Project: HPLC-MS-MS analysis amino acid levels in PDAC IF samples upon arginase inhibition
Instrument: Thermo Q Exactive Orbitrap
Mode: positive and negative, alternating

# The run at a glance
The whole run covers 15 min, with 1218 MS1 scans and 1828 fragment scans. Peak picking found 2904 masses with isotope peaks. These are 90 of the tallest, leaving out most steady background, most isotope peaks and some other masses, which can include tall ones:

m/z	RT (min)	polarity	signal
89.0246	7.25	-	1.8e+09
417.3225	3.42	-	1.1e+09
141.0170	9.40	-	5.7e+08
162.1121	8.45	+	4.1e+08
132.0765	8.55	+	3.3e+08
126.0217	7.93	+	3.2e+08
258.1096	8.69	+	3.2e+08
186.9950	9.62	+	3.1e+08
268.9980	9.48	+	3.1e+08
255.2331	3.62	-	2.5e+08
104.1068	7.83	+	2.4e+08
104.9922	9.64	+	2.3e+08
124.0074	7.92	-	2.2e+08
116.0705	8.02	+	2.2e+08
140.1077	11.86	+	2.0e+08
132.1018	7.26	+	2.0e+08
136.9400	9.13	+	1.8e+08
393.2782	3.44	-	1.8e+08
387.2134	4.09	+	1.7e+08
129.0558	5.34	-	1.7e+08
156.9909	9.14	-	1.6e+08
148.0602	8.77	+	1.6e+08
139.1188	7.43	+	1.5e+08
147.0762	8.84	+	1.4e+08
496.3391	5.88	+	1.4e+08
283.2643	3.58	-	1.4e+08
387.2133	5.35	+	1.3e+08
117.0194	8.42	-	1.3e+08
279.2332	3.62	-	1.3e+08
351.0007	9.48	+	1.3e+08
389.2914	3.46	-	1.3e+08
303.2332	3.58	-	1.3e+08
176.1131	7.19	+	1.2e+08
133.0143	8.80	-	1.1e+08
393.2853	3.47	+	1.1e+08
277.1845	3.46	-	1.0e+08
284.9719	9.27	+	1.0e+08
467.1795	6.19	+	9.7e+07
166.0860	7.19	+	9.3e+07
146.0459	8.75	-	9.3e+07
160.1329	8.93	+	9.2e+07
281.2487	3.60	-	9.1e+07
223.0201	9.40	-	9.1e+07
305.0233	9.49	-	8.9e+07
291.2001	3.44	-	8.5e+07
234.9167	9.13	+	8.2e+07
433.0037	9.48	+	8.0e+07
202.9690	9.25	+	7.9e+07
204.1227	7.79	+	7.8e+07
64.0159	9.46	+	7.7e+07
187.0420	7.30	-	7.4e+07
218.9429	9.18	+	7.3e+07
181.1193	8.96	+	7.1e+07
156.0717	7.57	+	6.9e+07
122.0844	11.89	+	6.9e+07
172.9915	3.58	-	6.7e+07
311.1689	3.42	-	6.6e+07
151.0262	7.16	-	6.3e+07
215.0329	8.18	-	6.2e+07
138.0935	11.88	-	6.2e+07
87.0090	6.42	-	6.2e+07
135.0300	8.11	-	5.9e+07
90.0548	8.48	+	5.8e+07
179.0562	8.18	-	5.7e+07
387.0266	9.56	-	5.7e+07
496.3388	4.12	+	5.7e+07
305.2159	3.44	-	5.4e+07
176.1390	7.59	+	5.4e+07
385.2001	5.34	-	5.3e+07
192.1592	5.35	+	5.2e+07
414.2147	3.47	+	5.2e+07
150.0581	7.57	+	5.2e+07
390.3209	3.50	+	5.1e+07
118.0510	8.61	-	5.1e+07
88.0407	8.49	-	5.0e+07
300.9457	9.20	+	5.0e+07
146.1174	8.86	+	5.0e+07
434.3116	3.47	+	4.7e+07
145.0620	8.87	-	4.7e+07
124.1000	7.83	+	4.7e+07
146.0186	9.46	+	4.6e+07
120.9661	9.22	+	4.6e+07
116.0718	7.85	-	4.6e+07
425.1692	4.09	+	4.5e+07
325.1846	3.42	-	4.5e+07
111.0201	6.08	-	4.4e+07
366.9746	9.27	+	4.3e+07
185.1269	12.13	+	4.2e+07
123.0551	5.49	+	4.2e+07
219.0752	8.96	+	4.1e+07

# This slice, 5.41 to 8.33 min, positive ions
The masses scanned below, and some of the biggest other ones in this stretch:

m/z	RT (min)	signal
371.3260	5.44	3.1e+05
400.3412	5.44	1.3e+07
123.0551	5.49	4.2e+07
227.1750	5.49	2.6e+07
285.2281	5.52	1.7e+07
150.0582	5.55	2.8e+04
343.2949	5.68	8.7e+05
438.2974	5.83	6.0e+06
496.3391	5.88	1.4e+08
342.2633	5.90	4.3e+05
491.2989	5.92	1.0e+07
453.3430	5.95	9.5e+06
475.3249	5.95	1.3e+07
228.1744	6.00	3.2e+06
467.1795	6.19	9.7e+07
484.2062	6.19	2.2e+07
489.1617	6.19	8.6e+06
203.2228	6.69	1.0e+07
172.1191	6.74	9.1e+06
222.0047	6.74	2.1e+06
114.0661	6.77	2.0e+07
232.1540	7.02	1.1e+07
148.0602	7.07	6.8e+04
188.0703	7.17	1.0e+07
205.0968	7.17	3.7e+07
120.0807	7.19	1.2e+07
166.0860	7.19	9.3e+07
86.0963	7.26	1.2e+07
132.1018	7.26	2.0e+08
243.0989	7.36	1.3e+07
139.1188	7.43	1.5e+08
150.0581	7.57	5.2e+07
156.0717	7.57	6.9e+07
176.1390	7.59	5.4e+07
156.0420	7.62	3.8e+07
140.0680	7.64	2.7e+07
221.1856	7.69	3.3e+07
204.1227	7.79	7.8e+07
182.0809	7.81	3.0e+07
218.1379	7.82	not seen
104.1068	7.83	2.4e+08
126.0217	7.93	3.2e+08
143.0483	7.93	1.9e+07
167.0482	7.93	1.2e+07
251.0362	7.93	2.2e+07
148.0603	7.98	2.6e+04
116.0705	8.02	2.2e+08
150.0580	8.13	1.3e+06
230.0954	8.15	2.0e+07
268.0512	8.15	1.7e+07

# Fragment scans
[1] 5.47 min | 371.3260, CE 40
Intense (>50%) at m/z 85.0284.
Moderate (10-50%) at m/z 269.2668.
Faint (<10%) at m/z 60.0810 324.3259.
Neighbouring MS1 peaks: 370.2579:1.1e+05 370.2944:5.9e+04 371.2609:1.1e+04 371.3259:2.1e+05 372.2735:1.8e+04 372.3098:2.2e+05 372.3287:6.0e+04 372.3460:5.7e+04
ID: Ion formula probably C21H43N2O3+.
Fragment ions: 60.0810: C3H10N+; 85.0284: C4H5O2+

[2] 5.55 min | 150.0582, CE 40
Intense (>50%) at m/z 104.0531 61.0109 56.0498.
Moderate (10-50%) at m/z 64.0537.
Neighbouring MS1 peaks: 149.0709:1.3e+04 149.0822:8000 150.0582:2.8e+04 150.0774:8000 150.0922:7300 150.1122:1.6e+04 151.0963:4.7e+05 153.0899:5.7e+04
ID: C5H12NO2S+; most likely C5H11NO2S as [M+H]+. No structure assigned.
Candidates for C5H11NO2S [M+H]+, with the chance of each: Methionine, CSCCC(N)C(=O)O: 47%; other: 53%
Fragment ions: 56.0498: C3H6N+ (C2H6O2S lost); 61.0109: C2H5S+ (C3H7NO2 lost); 104.0531: C4H10NS+ (CH2O2 lost)

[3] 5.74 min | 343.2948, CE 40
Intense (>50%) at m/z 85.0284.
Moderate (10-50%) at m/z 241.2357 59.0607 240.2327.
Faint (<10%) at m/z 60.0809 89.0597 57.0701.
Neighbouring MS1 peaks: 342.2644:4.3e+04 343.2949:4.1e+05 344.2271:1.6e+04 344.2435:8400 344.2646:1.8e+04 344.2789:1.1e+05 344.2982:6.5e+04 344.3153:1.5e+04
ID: Composition C19H39N2O3+; not identified further.
Candidates, with the chance of each: CCCCCCCCCCCC(=O)NC(CC(=O)O)C[N+](C)(C)C as [M]+ (in silico): 15%; Lauramidopropyl betaine, CCCCCCCCCCCC(=O)NCCC[N+](C)(C)CC(=O)[O-] as [M+H]+: 7%; other: 78%
Fragment ions: 57.0701: C4H9+; 59.0607: C2H7N2+; 60.0809: C3H10N+; 85.0284: C4H5O2+; 240.2327: C15H30NO+

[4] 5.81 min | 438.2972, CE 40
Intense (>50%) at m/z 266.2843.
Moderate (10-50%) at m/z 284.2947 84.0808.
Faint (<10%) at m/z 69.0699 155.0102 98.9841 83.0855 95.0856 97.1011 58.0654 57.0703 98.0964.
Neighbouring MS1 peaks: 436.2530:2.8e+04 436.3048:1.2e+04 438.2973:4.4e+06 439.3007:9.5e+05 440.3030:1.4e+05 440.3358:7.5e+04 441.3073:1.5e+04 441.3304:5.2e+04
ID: Lipid LPE O-16:1 (C21H44NO6P, [M+H]+), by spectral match.
Fragment ions: 83.0855: C6H11+; 84.0808: C5H10N+; 95.0856: C7H11+; 97.1011: C7H13+; 98.0964: C6H12N+; 98.9841: H4O4P+; 155.0102: C3H8O5P+; 266.2843: C18H36N+; 284.2947: C18H38NO+

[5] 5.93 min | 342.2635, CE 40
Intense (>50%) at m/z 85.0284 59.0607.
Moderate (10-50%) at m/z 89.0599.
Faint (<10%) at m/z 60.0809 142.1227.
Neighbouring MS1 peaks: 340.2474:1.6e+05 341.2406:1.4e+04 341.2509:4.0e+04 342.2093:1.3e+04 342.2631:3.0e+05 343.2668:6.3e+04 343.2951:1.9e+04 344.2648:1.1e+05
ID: Composition C19H36NO4+; not identified further.
Fragment ions: 60.0809: C3H10N+; 85.0284: C4H5O2+; 142.1227: C8H16NO+

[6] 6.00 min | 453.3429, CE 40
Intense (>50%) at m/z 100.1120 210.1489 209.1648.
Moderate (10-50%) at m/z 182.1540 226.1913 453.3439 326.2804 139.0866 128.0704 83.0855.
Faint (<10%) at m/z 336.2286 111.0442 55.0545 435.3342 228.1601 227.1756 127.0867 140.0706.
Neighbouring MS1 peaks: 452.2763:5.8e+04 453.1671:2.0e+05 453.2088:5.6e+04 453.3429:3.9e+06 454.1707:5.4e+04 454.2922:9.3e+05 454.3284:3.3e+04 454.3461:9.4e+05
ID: Composition C24H45N4O4+; not identified further. Class: Lactams.
Fragment ions: 55.0545: C4H7+; 83.0855: C6H11+; 100.1120: C6H14N+; 111.0442: C6H7O2+; 127.0867: C6H11N2O+; 128.0704: C6H10NO2+; 139.0866: C7H11N2O+; 140.0706: C7H10NO2+; 182.1540: C11H20NO+; 209.1648: C12H21N2O+; 210.1489: C12H20NO2+; 226.1913: C12H24N3O+; 227.1756: C12H23N2O2+; 228.1601: C12H22NO3+; 326.2804: C18H36N3O2+; 336.2286: C18H30N3O3+; 435.3342: C24H43N4O3+ (H2O lost); 453.3439: C24H45N4O4+ precursor

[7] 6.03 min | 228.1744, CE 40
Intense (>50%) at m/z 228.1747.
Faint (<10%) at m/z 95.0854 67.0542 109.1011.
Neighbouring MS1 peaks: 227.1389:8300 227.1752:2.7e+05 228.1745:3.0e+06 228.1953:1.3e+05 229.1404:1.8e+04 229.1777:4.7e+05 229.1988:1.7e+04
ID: Composition C16H22N+; not identified further.
Fragment ions: 67.0542: C5H7+; 95.0854: C7H11+; 109.1011: C8H13+; 228.1747: C16H22N+ precursor

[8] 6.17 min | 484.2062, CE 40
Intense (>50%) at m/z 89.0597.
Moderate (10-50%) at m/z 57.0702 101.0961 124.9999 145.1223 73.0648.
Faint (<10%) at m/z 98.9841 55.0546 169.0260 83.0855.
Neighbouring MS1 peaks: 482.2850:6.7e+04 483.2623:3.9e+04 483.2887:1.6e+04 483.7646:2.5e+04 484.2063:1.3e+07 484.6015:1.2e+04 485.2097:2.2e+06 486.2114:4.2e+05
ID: C16H40NO11P2+; most likely C16H36O11P2 as [M+NH4]+. No structure assigned. Class: Organic phosphoric acids and derivatives.
Candidates for C16H36O11P2 [M+NH4]+, with the chance of each: CCCCOCCOCCOP(=O)(O)OP(=O)(O)OCCOCCOCCCC (in silico): 21%; other: 79%
Fragment ions: 55.0546: C4H7+; 57.0702: C4H9+; 73.0648: C4H9O+; 83.0855: C6H11+; 89.0597: C4H9O2+; 98.9841: H4O4P+; 101.0961: C6H13O+; 124.9999: C2H6O4P+; 145.1223: C8H17O2+; 169.0260: C4H10O5P+

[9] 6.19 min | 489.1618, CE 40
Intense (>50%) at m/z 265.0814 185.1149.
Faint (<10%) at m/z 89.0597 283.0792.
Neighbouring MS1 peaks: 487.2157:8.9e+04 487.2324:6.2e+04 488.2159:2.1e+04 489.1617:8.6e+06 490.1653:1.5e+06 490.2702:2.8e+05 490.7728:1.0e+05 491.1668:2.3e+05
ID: Elutes with scan 8, and together they fit one molecule, C16H36O11P2, as [M+NH4]+ there and [M+Na]+ here. The ion is then C16H36NaO11P2+.
Candidates for C16H36O11P2 [M+Na]+, with the chance of each: CCCCOCCOCCOP(=O)(O)OP(=O)(O)OCCOCCOCCCC (in silico): 21%; other: 79%
Fragment ions: 89.0597: C4H9O2+; 185.1149: C8H18NaO3+; 265.0814: C8H19NaO6P+

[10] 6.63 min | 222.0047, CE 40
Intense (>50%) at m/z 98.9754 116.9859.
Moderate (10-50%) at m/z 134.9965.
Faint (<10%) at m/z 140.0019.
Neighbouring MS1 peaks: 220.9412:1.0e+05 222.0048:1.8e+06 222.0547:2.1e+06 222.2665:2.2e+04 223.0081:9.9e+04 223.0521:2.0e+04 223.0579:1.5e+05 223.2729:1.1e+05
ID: Likely calcium adduct ion: CaC5H10O7+. The spectrum may be mixed.

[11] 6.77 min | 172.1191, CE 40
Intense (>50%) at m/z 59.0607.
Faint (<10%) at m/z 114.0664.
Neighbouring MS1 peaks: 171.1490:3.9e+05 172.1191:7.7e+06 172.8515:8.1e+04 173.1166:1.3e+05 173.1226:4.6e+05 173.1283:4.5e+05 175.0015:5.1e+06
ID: Composition C6H14N5O+; not identified further.
Candidates for C6H13N5O [M+H]+, with the chance of each: 2-amino-1-methyl-3,4,5,7,8,9-hexahydro-2H-purin-6-one, CN1C(=O)C2NCNC2NC1N: 12%; 2-(methylamino)-1,2,3,4,5,7,8,9-octahydropurin-6-one, CNC1NC(=O)C2NCNC2N1: 6%; other: 82%
Fragment ions: 59.0607: C2H7N2+; 114.0664: C4H8N3O+ (C2H6N2 lost)

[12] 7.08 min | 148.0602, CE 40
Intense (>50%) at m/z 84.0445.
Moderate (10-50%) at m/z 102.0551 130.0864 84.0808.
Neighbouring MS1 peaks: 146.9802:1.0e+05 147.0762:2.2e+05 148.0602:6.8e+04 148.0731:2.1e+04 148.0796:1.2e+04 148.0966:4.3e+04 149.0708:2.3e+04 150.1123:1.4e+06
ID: C5H10NO4+; most likely C5H9NO4 as [M+H]+. No structure assigned.
Fragment ions: 84.0445: C4H6NO+ (CH2O2 + H2O lost); 102.0551: C4H8NO2+ (CH2O2 lost)

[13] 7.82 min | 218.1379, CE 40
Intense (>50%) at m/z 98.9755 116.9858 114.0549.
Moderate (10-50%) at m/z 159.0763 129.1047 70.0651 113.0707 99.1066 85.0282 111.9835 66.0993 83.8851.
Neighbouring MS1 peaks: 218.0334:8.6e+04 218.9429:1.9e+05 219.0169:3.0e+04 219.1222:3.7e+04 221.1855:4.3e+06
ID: Composition C10H20NO4+; not identified further. This scan alone may not settle the call. Much of the strong signal is not assigned to this ion.

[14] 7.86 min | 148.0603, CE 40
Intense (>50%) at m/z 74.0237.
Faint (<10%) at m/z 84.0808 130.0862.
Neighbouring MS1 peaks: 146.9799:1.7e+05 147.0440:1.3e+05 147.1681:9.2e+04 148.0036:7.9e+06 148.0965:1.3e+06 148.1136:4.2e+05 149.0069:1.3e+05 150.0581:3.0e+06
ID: C5H10NO4+; most likely C5H9NO4 as [M+H]+. No structure assigned. Class: Carboxylic acids and derivatives.
Candidates for C5H9NO4 [M+H]+, with the chance of each: threo-beta-Methylaspartic acid, CC(C(=O)O)C(N)C(=O)O: 49%; 5-Hydroxy-4-oxo-norvaline, NC(CC(=O)CO)C(=O)O: 22%; 2-amino-4-hydroxy-3-oxopentanoic acid, CC(O)C(=O)C(N)C(=O)O: 11%; COC(=O)CC(N)C(=O)O: 10%; other: 8%
Fragment ions: 74.0237: C2H4NO2+ (C3H6O2 lost)

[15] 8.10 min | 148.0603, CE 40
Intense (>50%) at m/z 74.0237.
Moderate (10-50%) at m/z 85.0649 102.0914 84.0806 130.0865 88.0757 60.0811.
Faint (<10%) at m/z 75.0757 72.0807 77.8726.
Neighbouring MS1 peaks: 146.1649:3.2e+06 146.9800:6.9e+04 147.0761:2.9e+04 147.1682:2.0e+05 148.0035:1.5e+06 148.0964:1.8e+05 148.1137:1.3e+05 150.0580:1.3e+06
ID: C5H10NO4+; most likely C5H9NO4 as [M+H]+. No structure assigned.
Candidates for C5H9NO4 [M+H]+, with the chance of each: threo-beta-Methylaspartic acid, CC(C(=O)O)C(N)C(=O)O: 37%; 2-amino-4-hydroxy-3-oxopentanoic acid, CC(O)C(=O)C(N)C(=O)O: 9%; 5-Hydroxy-4-oxo-norvaline, NC(CC(=O)CO)C(=O)O: 8%; glutamic acid, NC(CCC(=O)O)C(=O)O: 5%; other: 41%
Fragment ions: 60.0811: C3H10N+ (C2O4 lost); 74.0237: C2H4NO2+ (C3H6O2 lost)

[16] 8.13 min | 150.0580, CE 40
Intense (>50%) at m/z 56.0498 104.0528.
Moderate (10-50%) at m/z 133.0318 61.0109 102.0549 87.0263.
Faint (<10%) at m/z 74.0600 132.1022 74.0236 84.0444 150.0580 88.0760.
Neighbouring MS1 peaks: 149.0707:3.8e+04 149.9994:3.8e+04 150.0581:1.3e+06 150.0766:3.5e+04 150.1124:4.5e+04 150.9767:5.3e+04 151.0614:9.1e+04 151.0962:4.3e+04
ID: C5H11NO2S, seen as [M+H]+. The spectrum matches Methionine, O=C(O)C(N)CCSC (MSI level 2).
Fragment ions: 56.0498: C3H6N+ (C2H6O2S lost); 61.0109: C2H5S+ (C3H7NO2 lost); 74.0236: C2H4NO2+ (C3H8S lost); 74.0600: C3H8NO+ (C2H4OS lost); 84.0444: C4H6NO+; 87.0263: C4H7S+ (CH5NO2 lost); 102.0549: C4H8NO2+ (CH4S lost); 104.0528: C4H10NS+ (CH2O2 lost); 133.0318: C5H9O2S+ (NH3 lost); 150.0580: C5H12NO2S+ precursor

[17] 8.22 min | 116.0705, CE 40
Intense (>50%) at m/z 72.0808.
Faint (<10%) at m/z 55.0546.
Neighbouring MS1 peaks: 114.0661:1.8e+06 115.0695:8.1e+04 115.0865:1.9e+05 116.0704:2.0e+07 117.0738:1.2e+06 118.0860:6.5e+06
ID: Composition C5H10NO2+; not identified further.
Fragment ions: 55.0546: C4H7+ (CH3NO2 lost); 72.0808: C4H10N+ (CO2 lost)

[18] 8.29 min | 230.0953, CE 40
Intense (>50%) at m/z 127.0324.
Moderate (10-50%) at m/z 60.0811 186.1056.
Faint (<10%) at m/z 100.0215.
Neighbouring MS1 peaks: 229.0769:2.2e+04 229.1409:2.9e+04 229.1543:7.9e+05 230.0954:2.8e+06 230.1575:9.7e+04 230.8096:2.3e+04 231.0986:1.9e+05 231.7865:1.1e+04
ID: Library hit: Ergothioneine; C9H16N3O2S; [M]+; C[N+](C)(C)C(Cc1c[nH]c(=S)[nH]1)C(=O)O.
Fragment ions: 60.0811: C3H10N+ protonated trimethylamine; 100.0215: C4H6NS+; 127.0324: C5H7N2S+; 186.1056: C8H16N3S+ (CO2 lost)

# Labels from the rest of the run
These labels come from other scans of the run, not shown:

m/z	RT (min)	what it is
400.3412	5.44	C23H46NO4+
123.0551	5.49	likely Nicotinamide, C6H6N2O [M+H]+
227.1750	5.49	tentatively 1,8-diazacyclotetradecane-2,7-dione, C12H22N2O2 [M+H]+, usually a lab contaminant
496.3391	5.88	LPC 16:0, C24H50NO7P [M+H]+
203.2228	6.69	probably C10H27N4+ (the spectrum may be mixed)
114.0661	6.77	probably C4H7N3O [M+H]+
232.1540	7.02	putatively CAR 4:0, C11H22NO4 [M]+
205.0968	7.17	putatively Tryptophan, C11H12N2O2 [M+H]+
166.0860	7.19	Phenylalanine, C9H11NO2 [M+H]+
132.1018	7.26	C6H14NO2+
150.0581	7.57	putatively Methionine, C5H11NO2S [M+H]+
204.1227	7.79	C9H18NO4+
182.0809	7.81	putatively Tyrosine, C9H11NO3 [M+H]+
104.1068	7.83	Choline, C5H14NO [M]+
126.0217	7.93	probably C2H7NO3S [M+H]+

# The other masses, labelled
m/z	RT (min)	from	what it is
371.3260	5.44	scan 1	tentatively C21H43N2O3+
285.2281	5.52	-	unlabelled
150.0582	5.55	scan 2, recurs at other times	probably C5H11NO2S [M+H]+ (perhaps background, or a peak's tail)
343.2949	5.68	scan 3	C19H39N2O3+
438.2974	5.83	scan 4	putatively LPE O-16:1, C21H44NO6P [M+H]+
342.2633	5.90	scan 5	C19H36NO4+
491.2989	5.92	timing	probably [M+K]+ of the molecule that gives 453.3430 (C24H44N4O4)
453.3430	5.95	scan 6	C24H45N4O4+, which with 475.3249 and 491.2989 fits [M+H]+ of C24H44N4O4
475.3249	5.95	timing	probably [M+Na]+ of the molecule that gives 453.3430 (C24H44N4O4)
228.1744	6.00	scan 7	C16H22N+
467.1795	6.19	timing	probably [M+H]+ of the molecule that gives 484.2062 (C16H36O11P2)
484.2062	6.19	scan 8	probably C16H36O11P2 [M+NH4]+
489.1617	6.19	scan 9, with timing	probably [M+Na]+ of the molecule that gives 484.2062 (C16H36O11P2)
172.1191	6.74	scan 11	C6H14N5O+
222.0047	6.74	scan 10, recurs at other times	probably a calcium adduct ion (perhaps background, or a peak's tail)
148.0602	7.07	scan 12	probably C5H9NO4 [M+H]+
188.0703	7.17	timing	probably [M+H-NH3]+ of the molecule that gives 205.0968 (putatively Tryptophan)
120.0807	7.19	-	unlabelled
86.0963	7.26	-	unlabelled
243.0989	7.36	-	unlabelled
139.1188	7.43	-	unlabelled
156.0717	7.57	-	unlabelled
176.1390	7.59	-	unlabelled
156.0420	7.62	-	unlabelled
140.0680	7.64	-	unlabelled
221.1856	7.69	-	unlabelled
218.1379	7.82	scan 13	probably C10H20NO4+ (the spectrum may be mixed) (not in the survey scan, so doubtful)
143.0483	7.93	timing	probably [M+NH4]+ of the molecule that gives 126.0217 (C2H7NO3S)
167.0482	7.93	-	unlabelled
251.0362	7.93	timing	probably [2M+H]+ of the molecule that gives 126.0217 (C2H7NO3S)
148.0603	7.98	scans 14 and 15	probably C5H9NO4 [M+H]+
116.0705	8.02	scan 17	C5H10NO2+
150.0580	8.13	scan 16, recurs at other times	putatively Methionine, C5H11NO2S [M+H]+ (perhaps background, or a peak's tail)
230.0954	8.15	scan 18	putatively Ergothioneine, C9H16N3O2S [M]+
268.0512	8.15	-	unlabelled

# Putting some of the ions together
- At 5.95 min, 3 masses probably come from one molecule, C24H44N4O4: 453.3430 [M+H]+, 475.3249 [M+Na]+ and 491.2989 [M+K]+.
- At 6.19 min, 3 masses probably come from one molecule, C16H36O11P2: 484.2062 [M+NH4]+, 467.1795 [M+H]+ and 489.1617 [M+Na]+.
- At 7.17 min, 2 masses probably come from one molecule, putatively Tryptophan (C11H12N2O2): 205.0968 [M+H]+ and 188.0703 [M+H-NH3]+.
- At 7.93 min, 3 masses probably come from one molecule, C2H7NO3S: 126.0217 [M+H]+, 143.0483 [M+NH4]+ and 251.0362 [2M+H]+.